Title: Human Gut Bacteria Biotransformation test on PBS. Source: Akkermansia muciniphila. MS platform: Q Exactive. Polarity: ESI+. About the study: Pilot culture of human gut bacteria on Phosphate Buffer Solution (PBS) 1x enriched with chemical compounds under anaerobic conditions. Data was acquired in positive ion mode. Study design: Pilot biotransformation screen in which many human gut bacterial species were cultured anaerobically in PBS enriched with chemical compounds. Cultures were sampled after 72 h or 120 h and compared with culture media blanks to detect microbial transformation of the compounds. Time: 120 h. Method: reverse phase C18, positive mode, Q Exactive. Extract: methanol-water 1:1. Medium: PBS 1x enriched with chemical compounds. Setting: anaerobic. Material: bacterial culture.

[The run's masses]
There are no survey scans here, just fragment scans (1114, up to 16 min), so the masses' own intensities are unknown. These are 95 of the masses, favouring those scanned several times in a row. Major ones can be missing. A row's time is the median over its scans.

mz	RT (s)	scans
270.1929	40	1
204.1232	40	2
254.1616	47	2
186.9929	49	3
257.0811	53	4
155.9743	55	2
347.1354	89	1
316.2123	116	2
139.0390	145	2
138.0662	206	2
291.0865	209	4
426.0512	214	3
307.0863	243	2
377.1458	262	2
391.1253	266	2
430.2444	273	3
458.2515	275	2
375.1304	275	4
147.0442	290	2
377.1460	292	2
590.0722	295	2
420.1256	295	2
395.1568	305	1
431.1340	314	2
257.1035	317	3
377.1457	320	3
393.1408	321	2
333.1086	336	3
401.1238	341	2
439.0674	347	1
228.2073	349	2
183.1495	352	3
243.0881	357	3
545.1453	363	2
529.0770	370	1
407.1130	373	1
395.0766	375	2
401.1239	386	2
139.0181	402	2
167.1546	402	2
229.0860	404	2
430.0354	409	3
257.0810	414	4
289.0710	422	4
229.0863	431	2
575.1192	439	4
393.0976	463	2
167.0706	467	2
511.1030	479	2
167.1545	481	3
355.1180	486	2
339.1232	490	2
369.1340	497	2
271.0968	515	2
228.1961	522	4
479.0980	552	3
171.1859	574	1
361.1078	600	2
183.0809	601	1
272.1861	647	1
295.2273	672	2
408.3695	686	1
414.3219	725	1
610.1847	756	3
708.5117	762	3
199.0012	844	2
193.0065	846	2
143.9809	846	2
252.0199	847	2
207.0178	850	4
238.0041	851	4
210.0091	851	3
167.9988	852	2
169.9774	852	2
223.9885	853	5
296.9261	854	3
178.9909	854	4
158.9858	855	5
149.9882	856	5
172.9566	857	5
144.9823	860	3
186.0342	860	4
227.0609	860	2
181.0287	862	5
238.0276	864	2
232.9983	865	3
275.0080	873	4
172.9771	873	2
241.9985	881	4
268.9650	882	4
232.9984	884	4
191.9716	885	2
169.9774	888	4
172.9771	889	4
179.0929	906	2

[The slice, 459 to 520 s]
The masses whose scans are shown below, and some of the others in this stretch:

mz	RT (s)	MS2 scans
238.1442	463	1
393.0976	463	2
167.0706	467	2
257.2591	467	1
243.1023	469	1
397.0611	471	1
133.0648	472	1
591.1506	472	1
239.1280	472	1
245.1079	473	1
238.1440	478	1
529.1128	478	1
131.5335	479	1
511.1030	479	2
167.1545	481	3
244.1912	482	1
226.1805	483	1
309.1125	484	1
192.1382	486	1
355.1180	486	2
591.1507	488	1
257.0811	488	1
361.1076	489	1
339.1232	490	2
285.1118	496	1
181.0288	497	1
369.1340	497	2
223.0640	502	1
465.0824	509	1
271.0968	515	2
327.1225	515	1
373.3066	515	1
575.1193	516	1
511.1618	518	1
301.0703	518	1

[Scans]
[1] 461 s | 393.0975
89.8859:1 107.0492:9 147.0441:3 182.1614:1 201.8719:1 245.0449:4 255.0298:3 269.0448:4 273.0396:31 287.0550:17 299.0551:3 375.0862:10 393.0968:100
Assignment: Tentative composition C22H17O7+. Estimated probability 0.80.
Assigned peaks:
107.0492 = C7H7O+
147.0441 = C9H7O2+
245.0449 = C13H9O5+ (C9H8O2 lost)
269.0448 = C15H9O5+ (C7H8O2 lost)
273.0396 = C14H9O6+ (C8H8O lost)
287.0550 = C15H11O6+ (C7H6O lost)
299.0551 = C16H11O6+ (C6H6O lost)
375.0862 = C22H15O6+ (H2O lost)
393.0968 = precursor

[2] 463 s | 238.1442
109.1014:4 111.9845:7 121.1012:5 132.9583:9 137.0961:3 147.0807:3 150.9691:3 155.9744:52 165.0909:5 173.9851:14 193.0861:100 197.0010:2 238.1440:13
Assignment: Ion formula C13H20NO3+; adduct and structure open. Estimated probability 0.93.
Assigned peaks:
121.1012 = C9H13+ (C4H7NO3 lost)
165.0909 = C10H13O2+ (C3H7NO lost)
193.0861 = C11H13O3+ (C2H7N lost)
238.1440 = precursor

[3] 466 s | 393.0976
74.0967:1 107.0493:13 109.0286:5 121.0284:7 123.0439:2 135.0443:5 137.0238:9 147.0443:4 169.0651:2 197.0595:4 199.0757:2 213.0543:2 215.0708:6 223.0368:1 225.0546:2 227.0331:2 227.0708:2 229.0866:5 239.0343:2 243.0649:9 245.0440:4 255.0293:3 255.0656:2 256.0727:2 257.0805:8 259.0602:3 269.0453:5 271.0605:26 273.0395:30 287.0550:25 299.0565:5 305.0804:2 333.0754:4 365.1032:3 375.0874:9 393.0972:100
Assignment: Tentative composition C22H17O7+. Estimated probability 0.66.
Assigned peaks:
107.0493 = C7H7O+
109.0286 = C6H5O2+
121.0284 = C7H5O2+
123.0439 = C7H7O2+
135.0443 = C8H7O2+
137.0238 = C7H5O3+
147.0443 = C9H7O2+
169.0651 = C12H9O+
197.0595 = C13H9O2+ (C9H8O5 lost)
199.0757 = C13H11O2+ (C9H6O5 lost)
213.0543 = C13H9O3+ (C9H8O4 lost)
215.0708 = C13H11O3+ (C9H6O4 lost)
225.0546 = C14H9O3+ (C8H8O4 lost)
227.0331 = C13H7O4+ (C9H10O3 lost)
227.0708 = C14H11O3+ (C8H6O4 lost)
229.0866 = C14H13O3+ (C8H4O4 lost)
243.0649 = C14H11O4+ (C8H6O3 lost)
245.0440 = C13H9O5+ (C9H8O2 lost)
255.0656 = C15H11O4+ (C7H6O3 lost)
257.0805 = C15H13O4+ (C7H4O3 lost)
259.0602 = C14H11O5+ (C8H6O2 lost)
269.0453 = C15H9O5+ (C7H8O2 lost)
271.0605 = C15H11O5+ (C7H6O2 lost)
273.0395 = C14H9O6+ (C8H8O lost)
287.0550 = C15H11O6+ (C7H6O lost)
305.0804 = C19H13O4+ (C3H4O3 lost)
333.0754 = C20H13O5+ (C2H4O2 lost)
365.1032 = C21H17O6+ (CO lost)
375.0874 = C22H15O6+ (H2O lost)
393.0972 = precursor

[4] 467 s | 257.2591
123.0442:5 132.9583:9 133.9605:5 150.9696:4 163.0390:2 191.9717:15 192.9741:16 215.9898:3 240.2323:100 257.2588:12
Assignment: Likely formula C15H32N2O ([M+H]+, ion C15H33N2O+). Estimated probability 0.98.
Chance of each structure for C15H32N2O [M+H]+:
N-(3-aminopropyl)dodecanamide, CCCCCCCCCCCC(=O)NCCCN (0.13)
something else (0.87)
Assigned peaks:
240.2323 = C15H30NO+ (NH3 lost)
257.2588 = precursor

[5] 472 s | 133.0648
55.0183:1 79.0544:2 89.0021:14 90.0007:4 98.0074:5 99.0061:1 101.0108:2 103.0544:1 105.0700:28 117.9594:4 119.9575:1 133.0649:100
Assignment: Ion formula C9H9O+; adduct and structure open. Estimated probability 1.00.
Assigned peaks:
79.0544 = C6H7+ (C3H2O lost)
105.0700 = C8H9+ (CO lost)
133.0649 = precursor

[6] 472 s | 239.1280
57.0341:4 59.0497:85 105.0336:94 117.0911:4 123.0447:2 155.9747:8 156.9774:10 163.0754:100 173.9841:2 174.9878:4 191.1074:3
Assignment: Likely formula C13H18O4 ([M+H]+, ion C13H19O4+). Estimated probability 0.96.
Chance of each structure for C13H18O4 [M+H]+:
2-[2-(2-methoxyethoxy)ethoxy]-1-phenylethanone, COCCOCCOCC(=O)c1ccccc1 (0.14)
1-(2-hydroxypropoxy)propan-2-yl benzoate, CC(O)COCC(C)OC(=O)c1ccccc1 (0.09)
something else (0.77)
Assigned peaks:
57.0341 = C3H5O+ (C10H14O3 lost)
59.0497 = C3H7O+ (C10H12O3 lost)
105.0336 = C7H5O+ (C6H14O3 lost)
117.0911 = C6H13O2+ (C7H6O2 lost)
163.0754 = C10H11O2+ (C3H8O2 lost)

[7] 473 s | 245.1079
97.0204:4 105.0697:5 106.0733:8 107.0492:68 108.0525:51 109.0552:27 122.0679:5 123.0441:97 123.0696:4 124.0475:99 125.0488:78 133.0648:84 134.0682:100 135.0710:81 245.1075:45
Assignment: No annotation.

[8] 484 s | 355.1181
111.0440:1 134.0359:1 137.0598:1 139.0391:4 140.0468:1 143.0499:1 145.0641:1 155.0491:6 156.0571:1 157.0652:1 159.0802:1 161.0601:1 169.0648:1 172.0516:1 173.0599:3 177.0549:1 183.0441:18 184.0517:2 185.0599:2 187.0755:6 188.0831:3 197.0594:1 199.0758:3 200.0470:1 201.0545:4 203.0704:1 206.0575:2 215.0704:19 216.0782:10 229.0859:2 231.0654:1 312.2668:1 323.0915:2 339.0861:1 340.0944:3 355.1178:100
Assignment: Likely formula C20H18O6 ([M+H]+, ion C20H19O6+). Estimated probability 0.94.
Assigned peaks:
111.0440 = C6H7O2+
137.0598 = C8H9O2+
139.0391 = C7H7O3+
143.0499 = C10H7O+
145.0641 = C10H9O+
155.0491 = C11H7O+
157.0652 = C11H9O+ (C9H10O5 lost)
159.0802 = C11H11O+ (C9H8O5 lost)
161.0601 = C10H9O2+ (C10H10O4 lost)
169.0648 = C12H9O+ (C8H10O5 lost)
173.0599 = C11H9O2+ (C9H10O4 lost)
177.0549 = C10H9O3+ (C10H10O3 lost)
183.0441 = C12H7O2+ (C8H12O4 lost)
185.0599 = C12H9O2+ (C8H10O4 lost)
187.0755 = C12H11O2+ (C8H8O4 lost)
188.0831 = C12H12O2+•
197.0594 = C13H9O2+ (C7H10O4 lost)
199.0758 = C13H11O2+ (C7H8O4 lost)
201.0545 = C12H9O3+ (C8H10O3 lost)
203.0704 = C12H11O3+ (C8H8O3 lost)
206.0575 = C11H10O4+•
215.0704 = C13H11O3+ (C7H8O3 lost)
216.0782 = C13H12O3+•
229.0859 = C14H13O3+ (C6H6O3 lost)
231.0654 = C13H11O4+ (C7H8O2 lost)
323.0915 = C19H15O5+ (CH4O lost)
339.0861 = C19H15O6+ (CH4 lost)
340.0944 = C19H16O6+•
355.1178 = precursor

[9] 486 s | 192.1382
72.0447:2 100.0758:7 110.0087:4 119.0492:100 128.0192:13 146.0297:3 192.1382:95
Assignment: Ion formula C12H18NO+; adduct and structure open. Estimated probability 1.00. Class: Benzene and substituted derivatives.
Assigned peaks:
100.0758 = C5H10NO+ (C7H8 lost)
119.0492 = C8H7O+ (C4H11N lost)
192.1382 = precursor

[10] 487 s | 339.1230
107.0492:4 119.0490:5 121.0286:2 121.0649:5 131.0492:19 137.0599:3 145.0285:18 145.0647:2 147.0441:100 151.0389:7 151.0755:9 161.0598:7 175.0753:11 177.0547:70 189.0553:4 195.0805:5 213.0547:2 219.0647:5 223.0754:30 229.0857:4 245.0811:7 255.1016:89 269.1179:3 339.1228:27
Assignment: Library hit: Demethoxycurcumin; C20H18O5; [M+H]+; C(=Cc1ccc(O)cc1)C(=O)CC(=O)C=Cc1ccc(O)c(OC)c1.
Assigned peaks:
107.0492 = C7H7O+
119.0490 = C8H7O+ from *C=Cc1ccc(O)cc1
121.0286 = C7H5O2+
121.0649 = C8H9O+ from *C=Cc1ccc(O)cc1
131.0492 = C9H7O+
137.0599 = C8H9O2+
145.0285 = C9H5O2+ (C11H14O3 lost)
145.0647 = C10H9O+ (C10H10O4 lost)
147.0441 = C9H7O2+ coumaroyl acylium
151.0389 = C8H7O3+ (C12H12O2 lost)
151.0755 = C9H11O2+ (C11H8O3 lost)
161.0598 = C10H9O2+ from *CC(=O)C=Cc1ccc(O)cc1
175.0753 = C11H11O2+ (C9H8O3 lost)
177.0547 = C10H9O3+ feruloyl acylium
189.0553 = C11H9O3+ (C9H10O2 lost)
195.0805 = C14H11O+ (C6H8O4 lost)
213.0547 = C13H9O3+ (C7H10O2 lost)
219.0647 = C12H11O4+ from *C(=O)CC(=O)C=Cc1ccc(O)c(OC)c1
223.0754 = C15H11O2+ (C5H8O3 lost)
229.0857 = C14H13O3+ (C6H6O2 lost)
255.1016 = C16H15O3+ (C4H4O2 lost)
269.1179 = C17H17O3+ (C3H2O2 lost)
339.1228 = precursor

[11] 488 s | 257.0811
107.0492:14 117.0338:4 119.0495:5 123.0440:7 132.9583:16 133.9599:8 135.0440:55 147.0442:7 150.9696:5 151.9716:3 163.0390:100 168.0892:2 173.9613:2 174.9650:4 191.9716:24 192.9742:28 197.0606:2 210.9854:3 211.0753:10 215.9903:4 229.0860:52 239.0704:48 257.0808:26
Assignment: Likely formula C15H12O4 ([M+H]+, ion C15H13O4+). Estimated probability 0.85.
Chance of each structure for C15H12O4 [M+H]+:
5-hydroxy-3-(4-hydroxyphenyl)-2,3-dihydrochromen-4-one, O=C1c2c(O)cccc2OCC1c1ccc(O)cc1 (0.07)
2-Dehydro-O-desmethylangolensin, C=C(C(=O)c1ccc(O)cc1O)c1ccc(O)cc1 (0.05)
something else (0.88)
Assigned peaks:
107.0492 = C7H7O+ (C8H6O3 lost)
117.0338 = C8H5O+ (C7H8O3 lost)
119.0495 = C8H7O+ (C7H6O3 lost)
123.0440 = C7H7O2+ (C8H6O2 lost)
135.0440 = C8H7O2+ (C7H6O2 lost)
147.0442 = C9H7O2+ (C6H6O2 lost)
163.0390 = C9H7O3+ (C6H6O lost)
211.0753 = C14H11O2+ (CH2O2 lost)
229.0860 = C14H13O3+ (CO lost)
239.0704 = C15H11O3+ (H2O lost)
257.0808 = precursor

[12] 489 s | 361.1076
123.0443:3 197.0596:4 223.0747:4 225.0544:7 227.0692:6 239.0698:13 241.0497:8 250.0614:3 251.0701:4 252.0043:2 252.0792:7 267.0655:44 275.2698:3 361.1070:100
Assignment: Likely formula C22H16O5 ([M+H]+, ion C22H17O5+). Estimated probability 0.75.
Chance of each structure for C22H16O5 [M+H]+:
Oc1ccc(C=Cc2cc(O)cc3occ(-c4cc(O)cc(O)c4)c23)cc1 (0.20)
Oc1ccc2c(c1)C1c3c(O)cc(O)cc3C3c4c(O)cc(O)cc4C13C2 (0.11)
Oc1ccc(C2Oc3cc(O)ccc3C3=C2c2ccc(O)cc2OC3)cc1 (in silico) (0.04)
something else (0.65)
Assigned peaks:
123.0443 = C7H7O2+
197.0596 = C13H9O2+ (C9H8O3 lost)
223.0747 = C15H11O2+ (C7H6O3 lost)
225.0544 = C14H9O3+ (C8H8O2 lost)
239.0698 = C15H11O3+ (C7H6O2 lost)
241.0497 = C14H9O4+ (C8H8O lost)
251.0701 = C16H11O3+ (C6H6O2 lost)
252.0792 = C16H12O3+•
267.0655 = C16H11O4+ (C6H6O lost)
361.1070 = precursor

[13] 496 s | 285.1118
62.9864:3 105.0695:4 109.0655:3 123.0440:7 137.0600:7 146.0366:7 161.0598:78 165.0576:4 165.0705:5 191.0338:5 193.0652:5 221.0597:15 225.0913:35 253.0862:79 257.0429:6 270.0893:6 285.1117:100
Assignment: Tentatively guaiacyl chalcone, COc1cc(C=CC(O)c2ccc(O)c(OC)c2)ccc1O (C17H18O5, [M+H-H2O]+). Estimated probability 0.53.
Chance of each structure:
guaiacyl chalcone, COc1cc(C=CC(O)c2ccc(O)c(OC)c2)ccc1O as [M+H-H2O]+ (0.53)
COc1cc(C=C=Cc2ccc(O)c(OC)c2)ccc1O as [M+H]+ (0.04)
something else (0.43)
Assigned peaks:
105.0695 = C8H9+ (C9H8O4 lost)
109.0655 = C7H9O+ (C10H8O3 lost)
123.0440 = C7H7O2+ (C10H10O2 lost)
137.0600 = C8H9O2+ (C9H8O2 lost)
161.0598 = C10H9O2+ (C7H8O2 lost)
165.0705 = C13H9+ (C4H8O4 lost)
191.0338 = C10H7O4+ (C7H10 lost)
193.0652 = C14H9O+ (C3H8O3 lost)
221.0597 = C15H9O2+
225.0913 = C15H13O2+ (C2H4O2 lost)
253.0862 = C16H13O3+ (CH4O lost)
285.1117 = precursor

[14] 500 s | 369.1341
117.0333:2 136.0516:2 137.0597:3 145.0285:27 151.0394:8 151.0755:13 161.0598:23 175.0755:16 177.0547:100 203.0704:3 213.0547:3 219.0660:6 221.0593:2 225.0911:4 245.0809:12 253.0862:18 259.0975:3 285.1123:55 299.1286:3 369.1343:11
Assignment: Putatively curcumin (C21H20O6, [M+H]+): COc1cc(C=CC(=O)CC(=O)C=Cc2ccc(O)c(OC)c2)ccc1O Could also be COc1ccc(C=CC(=O)CC(=O)C=Cc2cccc(O)c2OC)cc1O. Class: Diarylheptanoids.
Assigned peaks:
117.0333 = C8H5O+
137.0597 = C8H9O2+
145.0285 = C9H5O2+
151.0394 = C8H7O3+
151.0755 = C9H11O2+
161.0598 = C10H9O2+
175.0755 = C11H11O2+ (C10H10O4 lost)
177.0547 = C10H9O3+ (C11H12O3 lost)
203.0704 = C12H11O3+ (C9H10O3 lost)
213.0547 = C13H9O3+ (C8H12O3 lost)
219.0660 = C12H11O4+ (C9H10O2 lost)
221.0593 = C15H9O2+ (C6H12O4 lost)
225.0911 = C15H13O2+ (C6H8O4 lost)
245.0809 = C14H13O4+ (C7H8O2 lost)
253.0862 = C16H13O3+ (C5H8O3 lost)
259.0975 = C15H15O4+ (C6H6O2 lost)
285.1123 = C17H17O4+ (C4H4O2 lost)
299.1286 = C18H19O4+ (C3H2O2 lost)
369.1343 = precursor

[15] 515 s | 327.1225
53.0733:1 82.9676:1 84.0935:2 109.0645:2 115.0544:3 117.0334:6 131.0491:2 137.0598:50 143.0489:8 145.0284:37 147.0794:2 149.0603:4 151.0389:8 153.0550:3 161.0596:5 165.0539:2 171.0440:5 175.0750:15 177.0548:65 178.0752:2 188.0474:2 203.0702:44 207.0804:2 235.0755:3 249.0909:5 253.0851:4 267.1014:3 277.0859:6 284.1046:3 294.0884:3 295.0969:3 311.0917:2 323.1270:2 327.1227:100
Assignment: Tentatively 1,5-Bis(4-hydroxy-3-methoxyphenyl)-1,4-pentadien-3-one, COc1cc(C=CC(=O)C=Cc2ccc(O)c(OC)c2)ccc1O (C19H18O5, [M+H]+). Estimated probability 0.61. Class: Cinnamic acids and derivatives.
Chance of each structure for C19H18O5 [M+H]+:
1,5-Bis(4-hydroxy-3-methoxyphenyl)-1,4-pentadien-3-one, COc1cc(C=CC(=O)C=Cc2ccc(O)c(OC)c2)ccc1O (0.61)
1,5-bis(2-hydroxy-5-methoxyphenyl)penta-1,4-dien-3-one, COc1ccc(O)c(C=CC(=O)C=Cc2cc(OC)ccc2O)c1 (0.09)
something else (0.30)
Assigned peaks:
115.0544 = C9H7+
117.0334 = C8H5O+
137.0598 = C8H9O2+ (C11H10O3 lost)
143.0489 = C10H7O+ (C9H12O4 lost)
145.0284 = C9H5O2+ (C10H14O3 lost)
149.0603 = C9H9O2+ (C10H10O3 lost)
151.0389 = C8H7O3+ (C11H12O2 lost)
161.0596 = C10H9O2+ (C9H10O3 lost)
171.0440 = C11H7O2+ (C8H12O3 lost)
175.0750 = C11H11O2+ (C8H8O3 lost)
177.0548 = C10H9O3+ (C9H10O2 lost)
203.0702 = C12H11O3+ (C7H8O2 lost)
235.0755 = C16H11O2+ (C3H8O3 lost)
249.0909 = C17H13O2+ (C2H6O3 lost)
267.1014 = C17H15O3+ (C2H4O2 lost)
277.0859 = C18H13O3+
295.0969 = C18H15O4+ (CH4O lost)
327.1227 = precursor

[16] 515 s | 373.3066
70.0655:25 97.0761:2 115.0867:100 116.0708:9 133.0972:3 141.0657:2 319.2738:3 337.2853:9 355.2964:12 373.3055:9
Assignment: Likely formula C20H40N2O4 ([M+H]+, ion C20H41N2O4+). Estimated probability 1.00. Class: Carboxylic acids and derivatives.
Assigned peaks:
70.0655 = C4H8N+
115.0867 = C5H11N2O+
116.0708 = C5H10NO2+
337.2853 = C20H37N2O2+ (2 H2O lost)
355.2964 = C20H39N2O3+ (H2O lost)
373.3055 = precursor

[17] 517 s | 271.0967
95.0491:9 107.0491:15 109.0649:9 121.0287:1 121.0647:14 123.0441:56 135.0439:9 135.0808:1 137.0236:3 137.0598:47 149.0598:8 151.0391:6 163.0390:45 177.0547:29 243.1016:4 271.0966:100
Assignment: Likely formula C16H14O4 ([M+H]+, ion C16H15O4+). Estimated probability 0.87. Class: Isoflavonoids.
Chance of each structure for C16H14O4 [M+H]+:
3-(4-hydroxyphenyl)-7-methoxy-2,3-dihydrochromen-4-one, COc1ccc2c(c1)OCC(c1ccc(O)cc1)C2=O (in silico) (0.07)
Cc1c(O)ccc2c1OCC(c1ccc(O)cc1)C2=O (0.06)
Cc1cc(O)cc2c1C(=O)C(c1ccc(O)cc1)CO2 (0.04)
4-(7,8-dihydro-6H-[1,3]dioxolo[4,5-g]chromen-7-yl)phenol, Oc1ccc(C2COc3cc4c(cc3C2)OCO4)cc1 (0.04)
something else (0.79)
Assigned peaks:
95.0491 = C6H7O+ (C10H8O3 lost)
107.0491 = C7H7O+ (C9H8O3 lost)
109.0649 = C7H9O+ (C9H6O3 lost)
121.0647 = C8H9O+ (C8H6O3 lost)
123.0441 = C7H7O2+ (C9H8O2 lost)
135.0439 = C8H7O2+ (C8H8O2 lost)
137.0236 = C7H5O3+ (C9H10O lost)
137.0598 = C8H9O2+ (C8H6O2 lost)
149.0598 = C9H9O2+ (C7H6O2 lost)
151.0391 = C8H7O3+ (C8H8O lost)
163.0390 = C9H7O3+ (C7H8O lost)
177.0547 = C10H9O3+ (C6H6O lost)
243.1016 = C15H15O3+ (CO lost)
271.0966 = precursor

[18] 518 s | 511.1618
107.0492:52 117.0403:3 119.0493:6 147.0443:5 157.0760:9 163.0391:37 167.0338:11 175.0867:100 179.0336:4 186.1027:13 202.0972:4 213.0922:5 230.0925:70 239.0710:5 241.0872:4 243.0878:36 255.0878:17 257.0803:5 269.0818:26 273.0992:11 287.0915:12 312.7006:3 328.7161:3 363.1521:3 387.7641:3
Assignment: Likely metal adduct ion. Estimated probability 0.53.

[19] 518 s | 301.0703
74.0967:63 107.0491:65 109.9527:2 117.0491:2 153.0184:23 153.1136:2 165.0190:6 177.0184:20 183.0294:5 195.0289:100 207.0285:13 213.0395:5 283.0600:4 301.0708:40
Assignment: Candidate ion formulas, none certain: C10H14N4O5P+, score 0.13; C11H14ClN4O4+, score 0.10.

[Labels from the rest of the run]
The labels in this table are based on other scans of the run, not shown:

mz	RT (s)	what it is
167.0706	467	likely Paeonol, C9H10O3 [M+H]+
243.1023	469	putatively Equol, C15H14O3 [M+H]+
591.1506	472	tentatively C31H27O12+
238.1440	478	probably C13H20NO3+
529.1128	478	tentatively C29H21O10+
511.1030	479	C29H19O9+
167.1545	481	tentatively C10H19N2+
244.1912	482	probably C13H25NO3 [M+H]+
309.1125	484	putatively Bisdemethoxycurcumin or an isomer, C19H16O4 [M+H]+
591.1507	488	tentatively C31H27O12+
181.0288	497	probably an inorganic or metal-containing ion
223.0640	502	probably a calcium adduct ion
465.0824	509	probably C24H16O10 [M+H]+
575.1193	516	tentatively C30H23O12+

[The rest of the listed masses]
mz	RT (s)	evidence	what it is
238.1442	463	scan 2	C13H20NO3+
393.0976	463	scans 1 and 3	tentatively C22H17O7+
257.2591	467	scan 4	probably C15H32N2O [M+H]+
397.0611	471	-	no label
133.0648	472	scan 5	C9H9O+
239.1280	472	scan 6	probably C13H18O4 [M+H]+
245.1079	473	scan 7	no label
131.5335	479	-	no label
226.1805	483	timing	probably [M+H-H2O]+ of the molecule that gives 244.1912 (C13H25NO3)
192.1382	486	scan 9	C12H18NO+
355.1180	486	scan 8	probably C20H18O6 [M+H]+
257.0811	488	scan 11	probably C15H12O4 [M+H]+
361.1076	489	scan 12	probably C22H16O5 [M+H]+
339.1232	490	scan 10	putatively Demethoxycurcumin, C20H18O5 [M+H]+
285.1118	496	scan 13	tentatively guaiacyl chalcone, C17H18O5 [M+H-H2O]+
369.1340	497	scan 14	putatively curcumin or an isomer, C21H20O6 [M+H]+
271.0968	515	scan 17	probably C16H14O4 [M+H]+
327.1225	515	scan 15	tentatively 1,5-Bis(4-hydroxy-3-methoxyphenyl)-1,4-pentadien-3-one, C19H18O5 [M+H]+
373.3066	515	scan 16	probably C20H40N2O4 [M+H]+
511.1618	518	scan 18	probably a metal adduct ion
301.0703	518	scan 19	no label

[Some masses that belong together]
- At 482 s, 2 masses probably come from one molecule, C13H25NO3: 244.1912 [M+H]+ and 226.1805 [M+H-H2O]+.